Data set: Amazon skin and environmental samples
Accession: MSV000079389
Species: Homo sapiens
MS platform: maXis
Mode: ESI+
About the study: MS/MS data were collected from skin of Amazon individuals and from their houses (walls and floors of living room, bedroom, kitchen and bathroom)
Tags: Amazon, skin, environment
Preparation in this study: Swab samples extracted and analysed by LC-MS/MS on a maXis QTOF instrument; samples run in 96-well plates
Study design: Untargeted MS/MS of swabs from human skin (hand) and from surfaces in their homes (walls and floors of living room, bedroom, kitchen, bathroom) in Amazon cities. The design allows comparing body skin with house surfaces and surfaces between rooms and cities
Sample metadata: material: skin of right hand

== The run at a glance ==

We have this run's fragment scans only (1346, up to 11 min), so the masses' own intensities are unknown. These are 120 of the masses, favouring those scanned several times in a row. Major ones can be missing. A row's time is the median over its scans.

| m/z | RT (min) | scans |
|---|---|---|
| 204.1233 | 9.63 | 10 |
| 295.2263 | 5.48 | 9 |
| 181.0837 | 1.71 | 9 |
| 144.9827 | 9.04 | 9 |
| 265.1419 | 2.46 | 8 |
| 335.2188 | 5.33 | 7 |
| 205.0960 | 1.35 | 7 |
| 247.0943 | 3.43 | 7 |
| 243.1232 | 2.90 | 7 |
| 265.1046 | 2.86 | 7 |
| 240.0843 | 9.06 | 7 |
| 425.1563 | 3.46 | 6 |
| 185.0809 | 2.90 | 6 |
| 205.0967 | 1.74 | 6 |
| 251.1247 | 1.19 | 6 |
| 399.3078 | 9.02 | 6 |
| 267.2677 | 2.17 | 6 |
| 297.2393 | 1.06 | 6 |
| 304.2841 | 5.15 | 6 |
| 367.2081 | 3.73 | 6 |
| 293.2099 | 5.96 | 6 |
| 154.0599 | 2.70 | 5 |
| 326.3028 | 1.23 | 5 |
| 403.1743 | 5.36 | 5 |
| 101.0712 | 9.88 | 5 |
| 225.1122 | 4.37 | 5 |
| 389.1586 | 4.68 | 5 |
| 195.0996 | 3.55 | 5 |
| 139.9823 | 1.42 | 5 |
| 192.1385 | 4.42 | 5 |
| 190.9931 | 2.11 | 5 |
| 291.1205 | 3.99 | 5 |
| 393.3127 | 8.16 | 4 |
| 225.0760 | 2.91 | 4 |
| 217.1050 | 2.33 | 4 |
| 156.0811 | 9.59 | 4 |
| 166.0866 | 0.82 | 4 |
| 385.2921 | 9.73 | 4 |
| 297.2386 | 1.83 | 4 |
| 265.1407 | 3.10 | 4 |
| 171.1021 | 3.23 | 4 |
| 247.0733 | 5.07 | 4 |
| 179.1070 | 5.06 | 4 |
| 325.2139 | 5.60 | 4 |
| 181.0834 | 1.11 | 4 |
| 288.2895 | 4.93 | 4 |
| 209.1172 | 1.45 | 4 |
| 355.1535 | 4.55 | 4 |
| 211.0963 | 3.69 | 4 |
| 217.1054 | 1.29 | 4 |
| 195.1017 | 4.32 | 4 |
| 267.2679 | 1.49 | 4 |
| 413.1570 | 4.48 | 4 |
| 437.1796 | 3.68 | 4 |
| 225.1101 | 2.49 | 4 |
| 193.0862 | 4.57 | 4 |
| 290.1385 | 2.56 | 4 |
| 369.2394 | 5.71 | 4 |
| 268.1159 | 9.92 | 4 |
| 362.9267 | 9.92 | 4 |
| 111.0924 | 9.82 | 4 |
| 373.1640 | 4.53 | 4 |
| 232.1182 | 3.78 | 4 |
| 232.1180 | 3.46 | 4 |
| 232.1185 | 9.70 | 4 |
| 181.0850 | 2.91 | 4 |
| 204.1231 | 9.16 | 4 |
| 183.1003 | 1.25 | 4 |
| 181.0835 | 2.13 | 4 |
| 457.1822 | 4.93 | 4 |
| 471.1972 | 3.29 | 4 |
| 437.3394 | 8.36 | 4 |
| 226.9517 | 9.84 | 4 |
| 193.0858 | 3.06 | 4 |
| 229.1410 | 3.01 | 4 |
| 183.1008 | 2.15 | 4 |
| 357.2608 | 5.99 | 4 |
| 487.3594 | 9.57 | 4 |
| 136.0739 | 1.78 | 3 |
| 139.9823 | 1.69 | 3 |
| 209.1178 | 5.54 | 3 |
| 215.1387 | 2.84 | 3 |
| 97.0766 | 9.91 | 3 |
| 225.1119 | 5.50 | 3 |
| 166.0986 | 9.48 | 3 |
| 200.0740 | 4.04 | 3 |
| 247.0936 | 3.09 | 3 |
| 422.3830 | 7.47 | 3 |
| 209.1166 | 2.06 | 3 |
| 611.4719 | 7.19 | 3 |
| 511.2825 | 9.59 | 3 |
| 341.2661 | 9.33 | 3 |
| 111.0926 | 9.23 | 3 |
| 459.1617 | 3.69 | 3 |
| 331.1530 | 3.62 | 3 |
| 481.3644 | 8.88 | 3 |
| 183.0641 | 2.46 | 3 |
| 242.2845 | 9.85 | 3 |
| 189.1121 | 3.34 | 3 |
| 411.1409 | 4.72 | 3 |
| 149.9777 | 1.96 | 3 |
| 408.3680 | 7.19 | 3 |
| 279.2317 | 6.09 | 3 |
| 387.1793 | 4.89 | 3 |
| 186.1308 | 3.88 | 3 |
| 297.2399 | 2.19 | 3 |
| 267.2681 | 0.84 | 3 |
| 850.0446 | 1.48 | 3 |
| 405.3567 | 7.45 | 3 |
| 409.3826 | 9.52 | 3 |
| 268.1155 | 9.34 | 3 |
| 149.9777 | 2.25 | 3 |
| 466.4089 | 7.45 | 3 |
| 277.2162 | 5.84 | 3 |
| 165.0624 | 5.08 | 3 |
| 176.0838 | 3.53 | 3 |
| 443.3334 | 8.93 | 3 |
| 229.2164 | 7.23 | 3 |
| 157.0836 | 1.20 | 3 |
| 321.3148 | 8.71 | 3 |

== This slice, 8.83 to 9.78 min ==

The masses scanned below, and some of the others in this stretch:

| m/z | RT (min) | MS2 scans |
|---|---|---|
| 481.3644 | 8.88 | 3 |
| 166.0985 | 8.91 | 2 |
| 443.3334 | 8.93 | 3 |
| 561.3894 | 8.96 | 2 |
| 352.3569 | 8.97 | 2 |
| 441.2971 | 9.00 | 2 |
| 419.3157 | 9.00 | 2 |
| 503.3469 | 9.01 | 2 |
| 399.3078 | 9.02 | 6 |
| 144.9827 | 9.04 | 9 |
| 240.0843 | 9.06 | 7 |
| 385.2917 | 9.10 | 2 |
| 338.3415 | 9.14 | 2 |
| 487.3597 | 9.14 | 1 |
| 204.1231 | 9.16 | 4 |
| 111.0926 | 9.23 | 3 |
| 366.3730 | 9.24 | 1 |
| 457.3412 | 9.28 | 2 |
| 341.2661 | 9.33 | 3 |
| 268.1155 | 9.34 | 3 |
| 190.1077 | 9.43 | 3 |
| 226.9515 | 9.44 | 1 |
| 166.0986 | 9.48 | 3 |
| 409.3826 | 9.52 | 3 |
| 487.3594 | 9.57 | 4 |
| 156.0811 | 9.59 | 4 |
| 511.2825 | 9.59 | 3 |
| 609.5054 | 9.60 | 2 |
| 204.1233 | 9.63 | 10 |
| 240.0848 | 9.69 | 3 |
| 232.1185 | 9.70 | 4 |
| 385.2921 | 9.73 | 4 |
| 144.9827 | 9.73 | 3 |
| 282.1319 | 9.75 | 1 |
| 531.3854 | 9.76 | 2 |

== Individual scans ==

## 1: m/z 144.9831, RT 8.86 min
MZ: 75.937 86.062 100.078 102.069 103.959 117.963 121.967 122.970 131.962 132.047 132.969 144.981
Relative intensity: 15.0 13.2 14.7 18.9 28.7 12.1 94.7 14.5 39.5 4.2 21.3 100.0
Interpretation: Probably not a sample metabolite as such: iron adduct ion, FeC3H7NO2+.

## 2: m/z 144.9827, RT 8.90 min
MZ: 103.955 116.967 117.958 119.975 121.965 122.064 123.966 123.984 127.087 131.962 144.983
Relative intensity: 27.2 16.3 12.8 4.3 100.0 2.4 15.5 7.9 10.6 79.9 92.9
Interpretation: Reads as inorganic or metal-containing ion.

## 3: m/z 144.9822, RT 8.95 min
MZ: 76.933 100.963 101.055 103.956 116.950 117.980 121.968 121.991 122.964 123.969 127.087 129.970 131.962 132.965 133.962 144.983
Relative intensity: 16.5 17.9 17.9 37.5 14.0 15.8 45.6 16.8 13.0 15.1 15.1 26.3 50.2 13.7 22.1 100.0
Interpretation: Reads as inorganic or metal-containing ion. This scan alone may not settle the call.

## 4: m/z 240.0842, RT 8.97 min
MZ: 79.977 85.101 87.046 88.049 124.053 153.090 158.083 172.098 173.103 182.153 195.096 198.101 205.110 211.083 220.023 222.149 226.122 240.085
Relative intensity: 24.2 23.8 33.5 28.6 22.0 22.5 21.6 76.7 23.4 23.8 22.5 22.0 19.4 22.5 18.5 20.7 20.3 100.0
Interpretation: Ion formula probably C9H15NNaO5+. This ion alone may not settle the call.

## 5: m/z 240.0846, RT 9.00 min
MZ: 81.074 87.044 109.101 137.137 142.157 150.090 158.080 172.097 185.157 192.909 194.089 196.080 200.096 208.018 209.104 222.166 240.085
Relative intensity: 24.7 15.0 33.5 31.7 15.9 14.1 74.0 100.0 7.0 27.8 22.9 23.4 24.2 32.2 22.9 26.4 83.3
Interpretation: Ion formula probably C9H15NNaO5+. This ion alone may not settle the call.

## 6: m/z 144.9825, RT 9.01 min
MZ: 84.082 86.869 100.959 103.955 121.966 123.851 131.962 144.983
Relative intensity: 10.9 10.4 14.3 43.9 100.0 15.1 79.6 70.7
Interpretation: Reads as inorganic or metal-containing ion.

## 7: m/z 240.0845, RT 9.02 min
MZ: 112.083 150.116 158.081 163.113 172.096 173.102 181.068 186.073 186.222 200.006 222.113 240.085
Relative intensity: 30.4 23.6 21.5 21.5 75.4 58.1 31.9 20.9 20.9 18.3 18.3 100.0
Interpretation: Ion formula probably C9H15NNaO5+. This ion alone may not settle the call.

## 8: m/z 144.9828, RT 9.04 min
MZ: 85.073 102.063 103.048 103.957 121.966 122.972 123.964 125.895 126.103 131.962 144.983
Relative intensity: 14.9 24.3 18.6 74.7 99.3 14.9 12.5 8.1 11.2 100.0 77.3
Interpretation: Probably not a sample metabolite as such: iron adduct ion, FeC3H7NO2+. This scan alone may not settle the call.

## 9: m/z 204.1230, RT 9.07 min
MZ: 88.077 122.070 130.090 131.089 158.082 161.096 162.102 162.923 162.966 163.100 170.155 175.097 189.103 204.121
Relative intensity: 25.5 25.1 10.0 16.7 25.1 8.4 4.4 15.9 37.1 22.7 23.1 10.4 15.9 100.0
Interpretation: Losses from the precursor: C2H6O to 158.082. By mass alone: 158.082 C7H12NO3+. No confident formula. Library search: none.

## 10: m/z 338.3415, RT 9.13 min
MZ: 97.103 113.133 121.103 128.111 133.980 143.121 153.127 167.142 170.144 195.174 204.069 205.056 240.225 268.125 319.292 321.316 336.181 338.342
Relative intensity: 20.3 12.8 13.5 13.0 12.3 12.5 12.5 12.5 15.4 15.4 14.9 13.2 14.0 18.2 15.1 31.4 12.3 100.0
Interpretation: Ion formula probably C22H44NO+.

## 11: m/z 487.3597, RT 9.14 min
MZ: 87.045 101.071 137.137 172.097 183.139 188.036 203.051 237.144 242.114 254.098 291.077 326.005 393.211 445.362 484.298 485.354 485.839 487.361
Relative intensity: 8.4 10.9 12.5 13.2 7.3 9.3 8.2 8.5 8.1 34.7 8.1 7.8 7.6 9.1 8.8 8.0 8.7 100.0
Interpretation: By mass alone: 101.071 C4H9N2O+, 87.045 C4H7O2+. No confident formula. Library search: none.

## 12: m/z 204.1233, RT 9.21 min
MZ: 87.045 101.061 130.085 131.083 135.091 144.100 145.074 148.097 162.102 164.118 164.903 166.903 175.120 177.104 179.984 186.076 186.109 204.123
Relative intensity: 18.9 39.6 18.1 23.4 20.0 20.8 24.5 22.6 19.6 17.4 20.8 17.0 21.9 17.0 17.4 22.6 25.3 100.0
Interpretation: The ion is C9H18NO4+. Some main peaks are unassigned, so the spectrum may be mixed.

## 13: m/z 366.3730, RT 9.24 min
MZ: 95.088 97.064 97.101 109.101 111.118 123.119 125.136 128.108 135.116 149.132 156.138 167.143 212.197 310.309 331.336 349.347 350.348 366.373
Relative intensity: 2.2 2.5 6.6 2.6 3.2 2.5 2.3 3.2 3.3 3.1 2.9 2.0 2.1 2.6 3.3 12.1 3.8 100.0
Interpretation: Ion C24H48NO+, likely [M+H]+ of C24H47NO; structure open. Class: Fatty Acyls.
Peaks: 366.373 C24H48NO+ precursor | 349.347 C24H45O+ (loss of NH3) | 331.336 C24H43+ (loss of H2O + NH3) | 310.309 C20H40NO+ (loss of C4H8) | 167.143 C11H19O+ | 156.138 C9H18NO+ | 149.132 C11H17+ | 135.116 C10H15+ | 128.108 C7H14NO+ | 111.118 C8H15+ | 109.101 C8H13+ | 97.101 C7H13+ | 97.064 C6H9O+

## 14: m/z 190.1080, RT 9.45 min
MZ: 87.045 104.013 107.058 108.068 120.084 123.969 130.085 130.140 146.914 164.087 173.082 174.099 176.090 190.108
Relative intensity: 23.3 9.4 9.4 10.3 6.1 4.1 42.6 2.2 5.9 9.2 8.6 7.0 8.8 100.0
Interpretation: The ion is C8H16NO4+.
Peaks: 190.108 C8H16NO4+ precursor | 130.085 C6H12NO2+ (loss of C2H4O2) | 87.045 C4H7O2+

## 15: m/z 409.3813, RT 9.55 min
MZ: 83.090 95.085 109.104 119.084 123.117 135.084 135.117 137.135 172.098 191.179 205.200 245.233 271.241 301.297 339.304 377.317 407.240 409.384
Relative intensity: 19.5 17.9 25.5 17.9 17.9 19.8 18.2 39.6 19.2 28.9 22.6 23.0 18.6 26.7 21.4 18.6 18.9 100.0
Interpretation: Ion formula probably C30H49+. This scan alone may not settle the call. Some main peaks are unassigned, so the spectrum may be mixed.

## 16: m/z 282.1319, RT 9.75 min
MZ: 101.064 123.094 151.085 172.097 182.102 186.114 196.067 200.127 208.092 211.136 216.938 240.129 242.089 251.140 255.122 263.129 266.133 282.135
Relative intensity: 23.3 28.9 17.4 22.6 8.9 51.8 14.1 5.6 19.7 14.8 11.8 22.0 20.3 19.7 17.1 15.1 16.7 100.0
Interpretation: Losses from the precursor: HCN to 255.122. By mass alone: 172.097 C8H14NO3+. No confident formula. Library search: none.

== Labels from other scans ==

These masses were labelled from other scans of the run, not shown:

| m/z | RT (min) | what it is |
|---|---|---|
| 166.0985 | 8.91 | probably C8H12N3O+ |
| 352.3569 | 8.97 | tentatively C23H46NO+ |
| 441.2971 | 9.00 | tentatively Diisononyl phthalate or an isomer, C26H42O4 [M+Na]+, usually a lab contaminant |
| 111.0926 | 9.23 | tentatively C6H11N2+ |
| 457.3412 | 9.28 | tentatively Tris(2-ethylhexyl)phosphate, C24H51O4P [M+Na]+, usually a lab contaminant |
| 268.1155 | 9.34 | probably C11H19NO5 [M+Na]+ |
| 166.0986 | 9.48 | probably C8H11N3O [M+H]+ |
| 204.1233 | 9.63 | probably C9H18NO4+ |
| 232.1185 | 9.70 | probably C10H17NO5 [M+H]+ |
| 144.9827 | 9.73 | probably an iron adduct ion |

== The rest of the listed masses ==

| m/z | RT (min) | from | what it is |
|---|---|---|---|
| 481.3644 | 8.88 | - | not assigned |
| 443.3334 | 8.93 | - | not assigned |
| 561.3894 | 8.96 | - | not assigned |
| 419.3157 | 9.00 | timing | probably [M+H]+ of the molecule that gives 441.2971 (tentatively Diisononyl phthalate or an isomer), usually a lab contaminant |
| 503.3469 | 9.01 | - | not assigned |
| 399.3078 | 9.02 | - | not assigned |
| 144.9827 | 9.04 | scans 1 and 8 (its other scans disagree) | probably an iron adduct ion |
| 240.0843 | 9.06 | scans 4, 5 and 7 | tentatively C9H15NNaO5+ |
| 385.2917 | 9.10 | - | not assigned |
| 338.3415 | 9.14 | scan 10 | tentatively C22H44NO+ |
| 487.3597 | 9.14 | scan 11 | not assigned |
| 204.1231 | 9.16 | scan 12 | probably C9H18NO4+ (the spectrum may be mixed) |
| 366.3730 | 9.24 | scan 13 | probably C24H47NO [M+H]+ |
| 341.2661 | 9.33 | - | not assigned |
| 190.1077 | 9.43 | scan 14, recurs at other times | C8H16NO4+ (perhaps background, or a peak's tail) |
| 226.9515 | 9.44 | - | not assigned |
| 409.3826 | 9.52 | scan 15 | tentatively C30H49+ (the spectrum may be mixed) |
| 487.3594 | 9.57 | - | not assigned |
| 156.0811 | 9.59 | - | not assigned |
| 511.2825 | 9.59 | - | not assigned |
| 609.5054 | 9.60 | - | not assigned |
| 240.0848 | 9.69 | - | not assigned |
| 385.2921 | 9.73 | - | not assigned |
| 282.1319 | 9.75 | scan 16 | not assigned |
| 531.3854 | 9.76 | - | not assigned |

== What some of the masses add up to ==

- At 9.00 min, 2 masses probably come from one molecule, tentatively Diisononyl phthalate or an isomer (C26H42O4), usually a lab contaminant: 441.2971 [M+Na]+ and 419.3157 [M+H]+.